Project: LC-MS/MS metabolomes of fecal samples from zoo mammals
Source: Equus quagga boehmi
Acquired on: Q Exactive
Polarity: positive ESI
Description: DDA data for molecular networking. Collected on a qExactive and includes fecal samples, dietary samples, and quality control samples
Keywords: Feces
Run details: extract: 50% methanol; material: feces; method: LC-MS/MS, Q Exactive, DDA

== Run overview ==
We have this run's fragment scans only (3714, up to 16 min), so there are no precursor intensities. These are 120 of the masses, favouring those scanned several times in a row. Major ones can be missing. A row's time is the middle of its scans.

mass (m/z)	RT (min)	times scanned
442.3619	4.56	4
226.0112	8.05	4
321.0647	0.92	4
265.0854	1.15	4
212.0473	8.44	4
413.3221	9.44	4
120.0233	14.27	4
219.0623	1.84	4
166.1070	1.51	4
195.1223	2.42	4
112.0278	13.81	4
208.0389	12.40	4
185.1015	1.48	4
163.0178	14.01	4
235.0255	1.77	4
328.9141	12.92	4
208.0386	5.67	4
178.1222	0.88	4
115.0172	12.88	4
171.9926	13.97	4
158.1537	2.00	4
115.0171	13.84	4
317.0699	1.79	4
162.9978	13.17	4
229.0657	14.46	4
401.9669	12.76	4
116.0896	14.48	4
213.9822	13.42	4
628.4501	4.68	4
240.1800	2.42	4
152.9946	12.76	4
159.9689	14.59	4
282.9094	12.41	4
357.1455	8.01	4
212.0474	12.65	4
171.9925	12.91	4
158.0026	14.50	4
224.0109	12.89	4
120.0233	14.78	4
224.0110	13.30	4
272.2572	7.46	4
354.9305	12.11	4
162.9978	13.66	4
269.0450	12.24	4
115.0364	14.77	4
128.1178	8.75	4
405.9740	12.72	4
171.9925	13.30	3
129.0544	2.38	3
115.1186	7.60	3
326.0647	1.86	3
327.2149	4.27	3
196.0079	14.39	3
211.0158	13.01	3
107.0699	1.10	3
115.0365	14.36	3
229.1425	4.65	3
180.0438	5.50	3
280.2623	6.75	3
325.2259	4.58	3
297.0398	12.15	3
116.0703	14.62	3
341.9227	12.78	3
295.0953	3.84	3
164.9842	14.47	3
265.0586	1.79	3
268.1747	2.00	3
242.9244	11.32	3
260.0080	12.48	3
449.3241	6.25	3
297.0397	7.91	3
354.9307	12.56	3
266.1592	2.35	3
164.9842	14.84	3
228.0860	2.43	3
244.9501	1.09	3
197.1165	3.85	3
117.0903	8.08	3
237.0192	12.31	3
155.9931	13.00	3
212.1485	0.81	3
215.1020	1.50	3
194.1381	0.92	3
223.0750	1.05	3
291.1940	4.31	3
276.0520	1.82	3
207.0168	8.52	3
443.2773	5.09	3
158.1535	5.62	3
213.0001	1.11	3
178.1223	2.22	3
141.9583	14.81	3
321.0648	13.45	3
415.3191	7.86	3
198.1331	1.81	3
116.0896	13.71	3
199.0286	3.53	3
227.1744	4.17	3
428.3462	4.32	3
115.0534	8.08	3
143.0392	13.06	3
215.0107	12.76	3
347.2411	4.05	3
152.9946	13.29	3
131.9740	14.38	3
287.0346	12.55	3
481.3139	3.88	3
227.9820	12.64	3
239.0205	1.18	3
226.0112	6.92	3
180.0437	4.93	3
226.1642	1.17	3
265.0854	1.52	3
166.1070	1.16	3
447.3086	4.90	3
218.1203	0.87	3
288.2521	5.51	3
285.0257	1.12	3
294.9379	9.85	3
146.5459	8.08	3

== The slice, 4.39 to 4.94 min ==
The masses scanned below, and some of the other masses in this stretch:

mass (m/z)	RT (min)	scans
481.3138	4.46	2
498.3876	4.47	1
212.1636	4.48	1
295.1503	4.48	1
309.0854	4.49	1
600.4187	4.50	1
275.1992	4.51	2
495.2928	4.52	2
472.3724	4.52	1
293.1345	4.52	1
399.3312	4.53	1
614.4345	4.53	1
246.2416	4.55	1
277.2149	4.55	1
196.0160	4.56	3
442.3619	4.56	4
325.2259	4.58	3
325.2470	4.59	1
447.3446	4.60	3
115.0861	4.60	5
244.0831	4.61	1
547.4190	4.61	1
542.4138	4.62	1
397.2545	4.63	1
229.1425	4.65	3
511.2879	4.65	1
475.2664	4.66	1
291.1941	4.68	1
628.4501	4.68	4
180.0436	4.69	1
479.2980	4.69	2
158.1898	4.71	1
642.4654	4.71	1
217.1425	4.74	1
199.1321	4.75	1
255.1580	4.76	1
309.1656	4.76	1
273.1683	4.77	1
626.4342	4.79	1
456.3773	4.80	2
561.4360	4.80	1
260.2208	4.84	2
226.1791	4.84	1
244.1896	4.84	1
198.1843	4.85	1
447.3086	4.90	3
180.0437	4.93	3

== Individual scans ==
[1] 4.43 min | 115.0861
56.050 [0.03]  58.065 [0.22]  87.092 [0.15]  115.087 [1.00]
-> [M+H]+ of C5H10N2O; best candidate, uncertain: 1,3-Dimethyl-2-imidazolidinone, CN1CCN(C)C1=O. Estimated probability 0.68.
Candidates for C5H10N2O [M+H]+, with the chance of each: 0.68 1,3-Dimethyl-2-imidazolidinone, CN1CCN(C)C1=O; 0.07 1-methylpiperazin-2-one, CN1CCNCC1=O; 0.25 something else
Peaks: 115.087 precursor; 87.092 C4H11N2+ (loss of CO); 58.065 C3H8N+ (loss of C2H3NO); 56.050 C3H6N+ (loss of C2H5NO)

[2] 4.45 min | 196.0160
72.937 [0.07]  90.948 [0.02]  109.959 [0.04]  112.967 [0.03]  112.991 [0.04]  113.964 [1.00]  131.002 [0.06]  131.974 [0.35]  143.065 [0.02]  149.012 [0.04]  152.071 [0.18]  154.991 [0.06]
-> Likely iron adduct ion: FeC6H10N3O+. Estimated probability 0.86.

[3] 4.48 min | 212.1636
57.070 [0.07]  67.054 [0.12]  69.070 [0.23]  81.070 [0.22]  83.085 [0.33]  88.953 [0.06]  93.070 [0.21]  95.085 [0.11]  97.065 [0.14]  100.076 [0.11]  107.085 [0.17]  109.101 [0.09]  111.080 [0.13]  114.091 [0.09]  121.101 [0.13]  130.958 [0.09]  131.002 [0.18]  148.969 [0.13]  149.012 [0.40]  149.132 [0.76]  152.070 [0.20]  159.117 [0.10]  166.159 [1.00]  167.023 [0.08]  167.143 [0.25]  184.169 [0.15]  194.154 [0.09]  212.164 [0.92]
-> Composition C12H22NO2+; not identified further. Estimated probability 1.00.
Candidates, with the chance of each: 0.16 azacyclotridecane-2,13-dione, O=C1CCCCCCCCCCC(=O)N1 as [M+H]+; 0.09 12-amino-12-oxododecanoic acid, NC(=O)CCCCCCCCCCC(=O)O as [M+H-H2O]+ (in silico); 0.75 something else
Peaks: 212.164 precursor; 194.154 C12H20NO+ (loss of H2O); 184.169 C11H22NO+ (loss of CO); 167.143 C11H19O+ (loss of CH3NO); 166.159 C11H20N+ (loss of CH2O2); 159.117 C12H15+ (loss of 2 H2O + NH3); 149.132 C11H17+ (loss of CH5NO2); 121.101 C9H13+ (loss of C3H9NO2); 114.091 C6H12NO+ (loss of C6H10O); 111.080 C7H11O+; 109.101 C8H13+; 107.085 C8H11+; 100.076 C5H10NO+; 97.065 C6H9O+; 95.085 C7H11+; 93.070 C7H9+; 83.085 C6H11+; 81.070 C6H9+; 69.070 C5H9+; 67.054 C5H7+; 57.070 C4H9+

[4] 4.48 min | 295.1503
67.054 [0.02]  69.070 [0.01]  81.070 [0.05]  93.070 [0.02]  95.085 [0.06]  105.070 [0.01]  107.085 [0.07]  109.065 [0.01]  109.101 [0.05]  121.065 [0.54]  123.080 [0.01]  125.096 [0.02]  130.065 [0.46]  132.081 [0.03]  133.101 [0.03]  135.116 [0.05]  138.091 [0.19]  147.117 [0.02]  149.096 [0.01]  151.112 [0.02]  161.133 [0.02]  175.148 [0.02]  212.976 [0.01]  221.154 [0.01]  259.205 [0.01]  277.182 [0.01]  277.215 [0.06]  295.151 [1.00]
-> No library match. No confident formula. Low-mass fragments fit 135.116 C10H15+, 133.101 C10H13+, 109.101 C8H13+, 107.085 C8H11+, 95.085 C7H11+, 81.070 C6H9+.

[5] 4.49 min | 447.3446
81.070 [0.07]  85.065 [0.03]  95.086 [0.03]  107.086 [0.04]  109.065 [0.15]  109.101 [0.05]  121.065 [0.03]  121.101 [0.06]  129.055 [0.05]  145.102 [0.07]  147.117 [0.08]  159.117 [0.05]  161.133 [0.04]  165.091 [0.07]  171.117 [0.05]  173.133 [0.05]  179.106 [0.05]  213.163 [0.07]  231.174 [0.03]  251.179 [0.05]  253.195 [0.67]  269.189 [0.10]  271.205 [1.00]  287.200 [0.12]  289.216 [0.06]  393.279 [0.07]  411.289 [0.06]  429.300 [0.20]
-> Tentative composition C28H47O4+. Estimated probability 0.58.
Peaks: 289.216 C19H29O2+; 287.200 C19H27O2+; 271.205 C19H27O+; 213.163 C16H21+; 179.106 C11H15O2+; 173.133 C13H17+; 171.117 C13H15+; 165.091 C10H13O2+; 161.133 C12H17+; 159.117 C12H15+; 147.117 C11H15+; 145.102 C11H13+; 129.055 C6H9O3+; 121.101 C9H13+; 109.101 C8H13+; 109.065 C7H9O+; 107.086 C8H11+; 81.070 C6H9+

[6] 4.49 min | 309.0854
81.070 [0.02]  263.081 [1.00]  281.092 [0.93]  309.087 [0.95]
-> Composition C17H13N2O4+; not identified further. Estimated probability 0.99.
Peaks: 309.087 precursor; 281.092 C16H13N2O3+ (loss of CO); 263.081 C16H11N2O2+ (loss of CH2O2)

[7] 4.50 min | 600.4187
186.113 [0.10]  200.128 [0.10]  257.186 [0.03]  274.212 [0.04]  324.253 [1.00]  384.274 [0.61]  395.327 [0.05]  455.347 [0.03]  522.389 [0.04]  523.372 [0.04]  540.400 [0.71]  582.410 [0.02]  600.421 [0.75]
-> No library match. Tentative formulas, best first: C31H58N3O8+, score 0.74. If C31H58N3O8+: assigned product ions: 540.400 C29H54N3O6+, 522.389 C29H52N3O5+, 395.327 C23H43N2O3+, 384.274 C21H38NO5+, 324.253 C19H34NO3+, 200.128 C10H18NO3+, 186.113 C9H16NO3+. Losses from the precursor: C2H4O2 to 540.400.

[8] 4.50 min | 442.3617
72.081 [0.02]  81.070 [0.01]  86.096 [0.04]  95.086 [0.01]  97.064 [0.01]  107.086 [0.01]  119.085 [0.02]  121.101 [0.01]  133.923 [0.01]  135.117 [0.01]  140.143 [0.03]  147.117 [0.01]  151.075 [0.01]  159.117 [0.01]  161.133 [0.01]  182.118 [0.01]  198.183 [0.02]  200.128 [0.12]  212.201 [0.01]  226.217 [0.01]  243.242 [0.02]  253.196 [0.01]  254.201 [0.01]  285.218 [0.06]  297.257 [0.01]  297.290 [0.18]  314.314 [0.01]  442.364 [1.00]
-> Ion C24H48N3O4+, likely [M+H]+ of C24H47N3O4; structure open. Estimated probability 0.88. Class: Fatty Acyls. This scan alone may not settle the call.
Candidates for C24H47N3O4 [M+H]+, with the chance of each: 0.18 CCCCCCCCCC(=O)NCCCCNCCCCCNC(=O)CCCC(=O)O (in silico); 0.82 something else
Peaks: 442.364 precursor; 297.290 C18H37N2O+; 297.257 C22H33+; 285.218 C15H29N2O3+; 243.242 C14H31N2O+; 226.217 C14H28NO+; 212.201 C13H26NO+; 200.128 C10H18NO3+; 182.118 C10H16NO2+; 161.133 C12H17+; 159.117 C12H15+; 151.075 C9H11O2+; 147.117 C11H15+; 140.143 C9H18N+; 135.117 C10H15+; 121.101 C9H13+; 119.085 C9H11+; 107.086 C8H11+; 95.086 C7H11+; 86.096 C5H12N+; 81.070 C6H9+; 72.081 C4H10N+

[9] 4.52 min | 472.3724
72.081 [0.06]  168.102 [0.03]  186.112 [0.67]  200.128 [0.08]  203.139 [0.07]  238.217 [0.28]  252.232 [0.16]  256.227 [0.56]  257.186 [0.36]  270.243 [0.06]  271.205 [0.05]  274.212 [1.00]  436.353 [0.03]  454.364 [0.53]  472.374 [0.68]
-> Tentative composition C25H50N3O5+. This scan alone may not settle the call. Estimated probability 0.81.
Peaks: 472.374 precursor; 454.364 C25H48N3O4+ (loss of H2O); 274.212 C13H28N3O3+; 270.243 C16H32NO2+; 257.186 C13H25N2O3+; 256.227 C15H30NO2+; 252.232 C16H30NO+; 238.217 C15H28NO+; 203.139 C9H19N2O3+; 200.128 C10H18NO3+; 186.112 C9H16NO3+; 72.081 C4H10N+

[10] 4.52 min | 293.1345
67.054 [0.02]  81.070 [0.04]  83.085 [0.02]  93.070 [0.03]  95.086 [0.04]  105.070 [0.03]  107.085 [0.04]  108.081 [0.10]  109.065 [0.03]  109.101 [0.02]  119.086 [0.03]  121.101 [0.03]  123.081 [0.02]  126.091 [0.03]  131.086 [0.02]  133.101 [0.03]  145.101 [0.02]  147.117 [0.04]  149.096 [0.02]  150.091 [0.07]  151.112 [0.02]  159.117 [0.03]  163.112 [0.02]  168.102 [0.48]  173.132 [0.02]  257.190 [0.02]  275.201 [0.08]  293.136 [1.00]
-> Ion C14H22NaO5+, likely [M+Na]+ of C14H22O5; structure open.

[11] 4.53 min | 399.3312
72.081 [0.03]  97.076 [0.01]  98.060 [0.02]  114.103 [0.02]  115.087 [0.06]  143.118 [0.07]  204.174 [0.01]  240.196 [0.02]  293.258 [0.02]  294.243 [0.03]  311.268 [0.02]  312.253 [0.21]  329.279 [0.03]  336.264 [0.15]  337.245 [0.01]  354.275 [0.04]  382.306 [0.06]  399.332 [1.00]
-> Ion C21H43N4O3+, likely [M+H]+ of C21H42N4O3; structure open. Estimated probability 0.89.
Peaks: 399.332 precursor; 382.306 C21H40N3O3+ (loss of NH3); 354.275 C19H36N3O3+ (loss of C2H7N); 336.264 C19H34N3O2+; 329.279 C18H37N2O3+ (loss of C3H6N2); 312.253 C18H34NO3+ (loss of C3H9N3); 311.268 C18H35N2O2+ (loss of C3H8N2O); 294.243 C18H32NO2+; 293.258 C18H33N2O+; 240.196 C14H26NO2+; 204.174 C14H22N+; 143.118 C7H15N2O+; 115.087 C5H11N2O+; 114.103 C5H12N3+; 98.060 C5H8NO+; 97.076 C5H9N2+; 72.081 C4H10N+

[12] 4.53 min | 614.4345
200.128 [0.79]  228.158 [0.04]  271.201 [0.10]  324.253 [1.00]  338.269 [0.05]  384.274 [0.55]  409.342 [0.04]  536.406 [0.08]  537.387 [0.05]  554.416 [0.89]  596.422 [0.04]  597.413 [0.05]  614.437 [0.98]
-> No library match. Tentative formulas, best first: C32H60N3O8+, score 0.62. If C32H60N3O8+: peaks explained: 554.416 C30H56N3O6+, 536.406 C30H54N3O5+, 409.342 C24H45N2O3+, 384.274 C21H38NO5+, 338.269 C20H36NO3+, 324.253 C19H34NO3+, 271.201 C14H27N2O3+, 200.128 C10H18NO3+. Losses from the precursor: C2H4O2 to 554.416.

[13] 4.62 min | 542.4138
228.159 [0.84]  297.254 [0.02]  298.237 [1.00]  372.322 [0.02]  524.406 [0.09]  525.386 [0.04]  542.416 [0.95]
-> Ion C29H56N3O6+, likely [M+H]+ of C29H55N3O6; structure open. Estimated probability 0.96.
Peaks: 542.416 precursor; 524.406 C29H54N3O5+ (loss of H2O); 298.237 C17H32NO3+; 228.159 C12H22NO3+

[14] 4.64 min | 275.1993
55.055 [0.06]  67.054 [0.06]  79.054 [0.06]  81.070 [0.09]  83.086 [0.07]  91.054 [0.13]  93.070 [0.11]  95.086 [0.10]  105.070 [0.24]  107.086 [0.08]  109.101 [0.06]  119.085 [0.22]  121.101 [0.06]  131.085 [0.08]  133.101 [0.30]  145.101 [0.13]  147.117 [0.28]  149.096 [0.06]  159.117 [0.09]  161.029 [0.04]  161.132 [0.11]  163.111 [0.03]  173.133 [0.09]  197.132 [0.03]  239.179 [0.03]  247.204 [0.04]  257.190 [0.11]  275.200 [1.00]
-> Composition C18H27O2+; not identified further. Estimated probability 1.00.
Peaks: 275.200 precursor; 257.190 C18H25O+ (loss of H2O); 239.179 C18H23+ (loss of 2 H2O); 197.132 C15H17+; 173.133 C13H17+; 163.111 C11H15O+; 161.132 C12H17+; 159.117 C12H15+; 149.096 C10H13O+; 147.117 C11H15+; 145.101 C11H13+; 133.101 C10H13+; 131.085 C10H11+; 121.101 C9H13+; 119.085 C9H11+; 109.101 C8H13+; 107.086 C8H11+; 105.070 C8H9+; 95.086 C7H11+; 93.070 C7H9+; 91.054 C7H7+; 83.086 C6H11+; 81.070 C6H9+; 79.054 C6H7+; 67.054 C5H7+; 55.055 C4H7+

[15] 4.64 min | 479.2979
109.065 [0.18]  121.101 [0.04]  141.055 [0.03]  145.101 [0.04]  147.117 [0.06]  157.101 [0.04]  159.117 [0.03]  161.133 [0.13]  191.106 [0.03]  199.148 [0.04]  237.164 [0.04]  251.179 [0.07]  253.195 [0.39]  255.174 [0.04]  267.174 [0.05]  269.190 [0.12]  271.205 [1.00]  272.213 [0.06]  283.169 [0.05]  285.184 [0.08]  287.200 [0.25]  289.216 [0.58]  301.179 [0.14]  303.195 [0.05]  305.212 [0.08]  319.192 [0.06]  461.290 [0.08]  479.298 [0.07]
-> Composition C27H43O7+; not identified further. Estimated probability 0.94.
Peaks: 479.298 precursor; 461.290 C27H41O6+ (loss of H2O); 303.195 C19H27O3+; 301.179 C19H25O3+; 289.216 C19H29O2+; 287.200 C19H27O2+; 285.184 C19H25O2+; 271.205 C19H27O+; 269.190 C19H25O+; 255.174 C18H23O+; 253.195 C19H25+; 251.179 C19H23+; 161.133 C12H17+; 147.117 C11H15+; 145.101 C11H13+; 109.065 C7H9O+

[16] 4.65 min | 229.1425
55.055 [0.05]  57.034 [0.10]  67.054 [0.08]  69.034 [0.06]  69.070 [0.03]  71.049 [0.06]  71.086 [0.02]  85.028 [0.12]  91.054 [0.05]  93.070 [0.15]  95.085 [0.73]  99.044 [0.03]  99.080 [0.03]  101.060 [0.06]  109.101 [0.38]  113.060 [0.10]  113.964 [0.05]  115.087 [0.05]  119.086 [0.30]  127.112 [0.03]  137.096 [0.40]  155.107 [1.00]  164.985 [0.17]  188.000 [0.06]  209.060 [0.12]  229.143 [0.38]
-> Ion C12H21O4+, likely [M+H]+ of C12H20O4; structure open. Estimated probability 0.94.
Peaks: 229.143 precursor; 155.107 C9H15O2+ (loss of C3H6O2); 137.096 C9H13O+ (loss of C3H8O3); 119.086 C9H11+; 113.060 C6H9O2+; 109.101 C8H13+; 101.060 C5H9O2+; 95.085 C7H11+; 93.070 C7H9+; 91.054 C7H7+; 85.028 C4H5O2+; 71.049 C4H7O+; 69.034 C4H5O+; 67.054 C5H7+; 57.034 C3H5O+; 55.055 C4H7+

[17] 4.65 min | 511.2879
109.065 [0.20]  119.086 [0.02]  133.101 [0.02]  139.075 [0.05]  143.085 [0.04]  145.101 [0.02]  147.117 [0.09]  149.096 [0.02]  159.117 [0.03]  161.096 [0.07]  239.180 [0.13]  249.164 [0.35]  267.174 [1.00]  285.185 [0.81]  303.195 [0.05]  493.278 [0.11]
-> Composition C27H43O9+; not identified further. Estimated probability 0.94. Class: Steroids and steroid derivatives.
Peaks: 493.278 C27H41O8+ (loss of H2O); 303.195 C19H27O3+; 285.185 C19H25O2+; 267.174 C19H23O+; 249.164 C19H21+; 239.180 C18H23+; 161.096 C11H13O+; 147.117 C11H15+; 143.085 C11H11+; 139.075 C8H11O2+; 109.065 C7H9O+

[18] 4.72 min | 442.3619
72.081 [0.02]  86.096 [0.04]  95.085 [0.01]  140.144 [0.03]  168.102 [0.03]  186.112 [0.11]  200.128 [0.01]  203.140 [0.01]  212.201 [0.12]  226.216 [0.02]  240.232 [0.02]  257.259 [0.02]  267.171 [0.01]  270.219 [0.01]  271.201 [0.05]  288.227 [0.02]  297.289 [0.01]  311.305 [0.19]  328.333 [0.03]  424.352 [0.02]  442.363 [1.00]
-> Tentative composition C24H48N3O4+. Estimated probability 0.51.
Peaks: 442.363 precursor; 424.352 C24H46N3O3+ (loss of H2O); 328.333 C19H42N3O+; 311.305 C19H39N2O+; 288.227 C14H30N3O3+; 271.201 C14H27N2O3+; 257.259 C15H33N2O+; 240.232 C15H30NO+; 226.216 C14H28NO+; 212.201 C13H26NO+; 200.128 C10H18NO3+; 186.112 C9H16NO3+; 168.102 C9H14NO2+; 140.144 C9H18N+; 86.096 C5H12N+; 72.081 C4H10N+

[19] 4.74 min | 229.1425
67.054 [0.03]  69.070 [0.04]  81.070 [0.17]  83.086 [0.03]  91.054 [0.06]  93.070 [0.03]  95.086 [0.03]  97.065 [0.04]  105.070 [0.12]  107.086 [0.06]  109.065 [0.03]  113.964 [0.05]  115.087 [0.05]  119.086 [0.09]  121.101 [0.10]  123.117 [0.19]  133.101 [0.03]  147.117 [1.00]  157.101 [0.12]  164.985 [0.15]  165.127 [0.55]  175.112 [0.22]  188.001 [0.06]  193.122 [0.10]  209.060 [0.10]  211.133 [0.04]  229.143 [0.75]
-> [M+H]+ of C12H20O4. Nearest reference: FA 12:2;O2; the fit is partial. The places of the oxygens and of any double bond are not determined. Compound class: fatty acid.
Peaks: 229.143 precursor; 193.122 C12H17O2+ (loss of 2 H2O); 175.112 C12H15O+ (loss of 3 H2O); 165.127 C11H17O+ (loss of CH2O2 + H2O); 157.101 C12H13+; 147.117 C11H15+; 133.101 C10H13+; 123.117 C9H15+; 121.101 C9H13+; 119.086 C9H11+; 109.065 C7H9O+; 107.086 C8H11+; 105.070 C8H9+; 97.065 C6H9O+; 95.086 C7H11+; 93.070 C7H9+; 91.054 C7H7+; 83.086 C6H11+; 81.070 C6H9+; 69.070 C5H9+; 67.054 C5H7+

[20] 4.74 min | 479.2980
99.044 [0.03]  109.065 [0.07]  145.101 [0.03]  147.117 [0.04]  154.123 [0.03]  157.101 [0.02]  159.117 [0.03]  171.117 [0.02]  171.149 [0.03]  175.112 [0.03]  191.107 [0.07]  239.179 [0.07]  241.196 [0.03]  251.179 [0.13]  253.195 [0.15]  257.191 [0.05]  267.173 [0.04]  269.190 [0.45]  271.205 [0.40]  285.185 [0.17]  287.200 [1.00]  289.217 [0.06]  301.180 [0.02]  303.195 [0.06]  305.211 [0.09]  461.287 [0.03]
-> Composition C27H43O7+; not identified further. Estimated probability 0.94.
Peaks: 305.211 C19H29O3+; 303.195 C19H27O3+; 289.217 C19H29O2+; 287.200 C19H27O2+; 285.185 C19H25O2+; 271.205 C19H27O+; 269.190 C19H25O+; 257.191 C18H25O+; 253.195 C19H25+; 251.179 C19H23+; 239.179 C18H23+; 191.107 C12H15O2+; 147.117 C11H15+; 109.065 C7H9O+

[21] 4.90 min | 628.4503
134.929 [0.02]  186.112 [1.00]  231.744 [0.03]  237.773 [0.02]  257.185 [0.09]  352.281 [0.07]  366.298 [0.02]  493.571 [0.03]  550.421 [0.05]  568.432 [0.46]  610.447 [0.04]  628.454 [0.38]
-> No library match. Tentative formulas, best first: C33H62N3O8+, score 0.10. Losses from the precursor: C2H4O2 to 568.432.

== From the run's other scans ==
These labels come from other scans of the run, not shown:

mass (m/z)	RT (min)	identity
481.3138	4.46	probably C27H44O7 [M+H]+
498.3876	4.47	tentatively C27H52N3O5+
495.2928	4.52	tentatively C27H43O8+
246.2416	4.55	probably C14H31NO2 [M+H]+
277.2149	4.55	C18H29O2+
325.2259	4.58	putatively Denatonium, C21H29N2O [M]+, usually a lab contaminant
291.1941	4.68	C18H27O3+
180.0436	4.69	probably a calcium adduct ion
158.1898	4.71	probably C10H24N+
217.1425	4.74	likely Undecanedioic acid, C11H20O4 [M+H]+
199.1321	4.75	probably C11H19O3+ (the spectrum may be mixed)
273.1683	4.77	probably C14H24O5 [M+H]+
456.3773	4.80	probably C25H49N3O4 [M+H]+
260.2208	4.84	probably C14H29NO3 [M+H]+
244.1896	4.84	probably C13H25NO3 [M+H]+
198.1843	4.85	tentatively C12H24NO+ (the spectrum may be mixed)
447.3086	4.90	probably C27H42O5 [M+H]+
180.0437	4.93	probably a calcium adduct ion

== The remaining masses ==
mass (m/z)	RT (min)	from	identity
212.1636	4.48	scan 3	C12H22NO2+
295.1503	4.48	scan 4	not assigned
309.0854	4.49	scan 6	C17H13N2O4+
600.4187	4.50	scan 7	not assigned
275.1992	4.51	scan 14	C18H27O2+
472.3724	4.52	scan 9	tentatively C25H50N3O5+
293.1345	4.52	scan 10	probably C14H22O5 [M+Na]+
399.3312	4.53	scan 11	probably C21H42N4O3 [M+H]+
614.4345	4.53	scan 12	not assigned
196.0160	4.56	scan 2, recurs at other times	probably an iron adduct ion (perhaps background, or a peak's tail)
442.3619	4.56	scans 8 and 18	probably C24H47N3O4 [M+H]+
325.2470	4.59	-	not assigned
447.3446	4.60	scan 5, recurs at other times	tentatively C28H47O4+ (perhaps background, or a peak's tail)
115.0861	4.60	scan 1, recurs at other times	tentatively 1,3-Dimethyl-2-imidazolidinone, C5H10N2O [M+H]+ (perhaps background, or a peak's tail)
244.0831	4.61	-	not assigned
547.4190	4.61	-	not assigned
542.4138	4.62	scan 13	probably C29H55N3O6 [M+H]+
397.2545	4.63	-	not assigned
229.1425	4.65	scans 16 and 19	tentatively FA 12:2;O2 or an isomer, C12H20O4 [M+H]+
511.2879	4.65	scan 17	C27H43O9+
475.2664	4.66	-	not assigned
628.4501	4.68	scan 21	not assigned
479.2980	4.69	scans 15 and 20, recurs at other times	C27H43O7+ (perhaps background, or a peak's tail)
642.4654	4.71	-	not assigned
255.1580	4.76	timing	probably [M+H-H2O]+ of the molecule that gives 273.1683 (C14H24O5)
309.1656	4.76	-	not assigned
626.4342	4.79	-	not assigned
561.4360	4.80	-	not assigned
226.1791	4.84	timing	probably [M+H-H2O]+ of the molecule that gives 244.1896 (C13H25NO3)

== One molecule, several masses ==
- At 4.77 min, 2 masses probably come from one molecule, C14H24O5: 273.1683 [M+H]+ and 255.1580 [M+H-H2O]+.
- At 4.84 min, 2 masses probably come from one molecule, C13H25NO3: 244.1896 [M+H]+ and 226.1791 [M+H-H2O]+.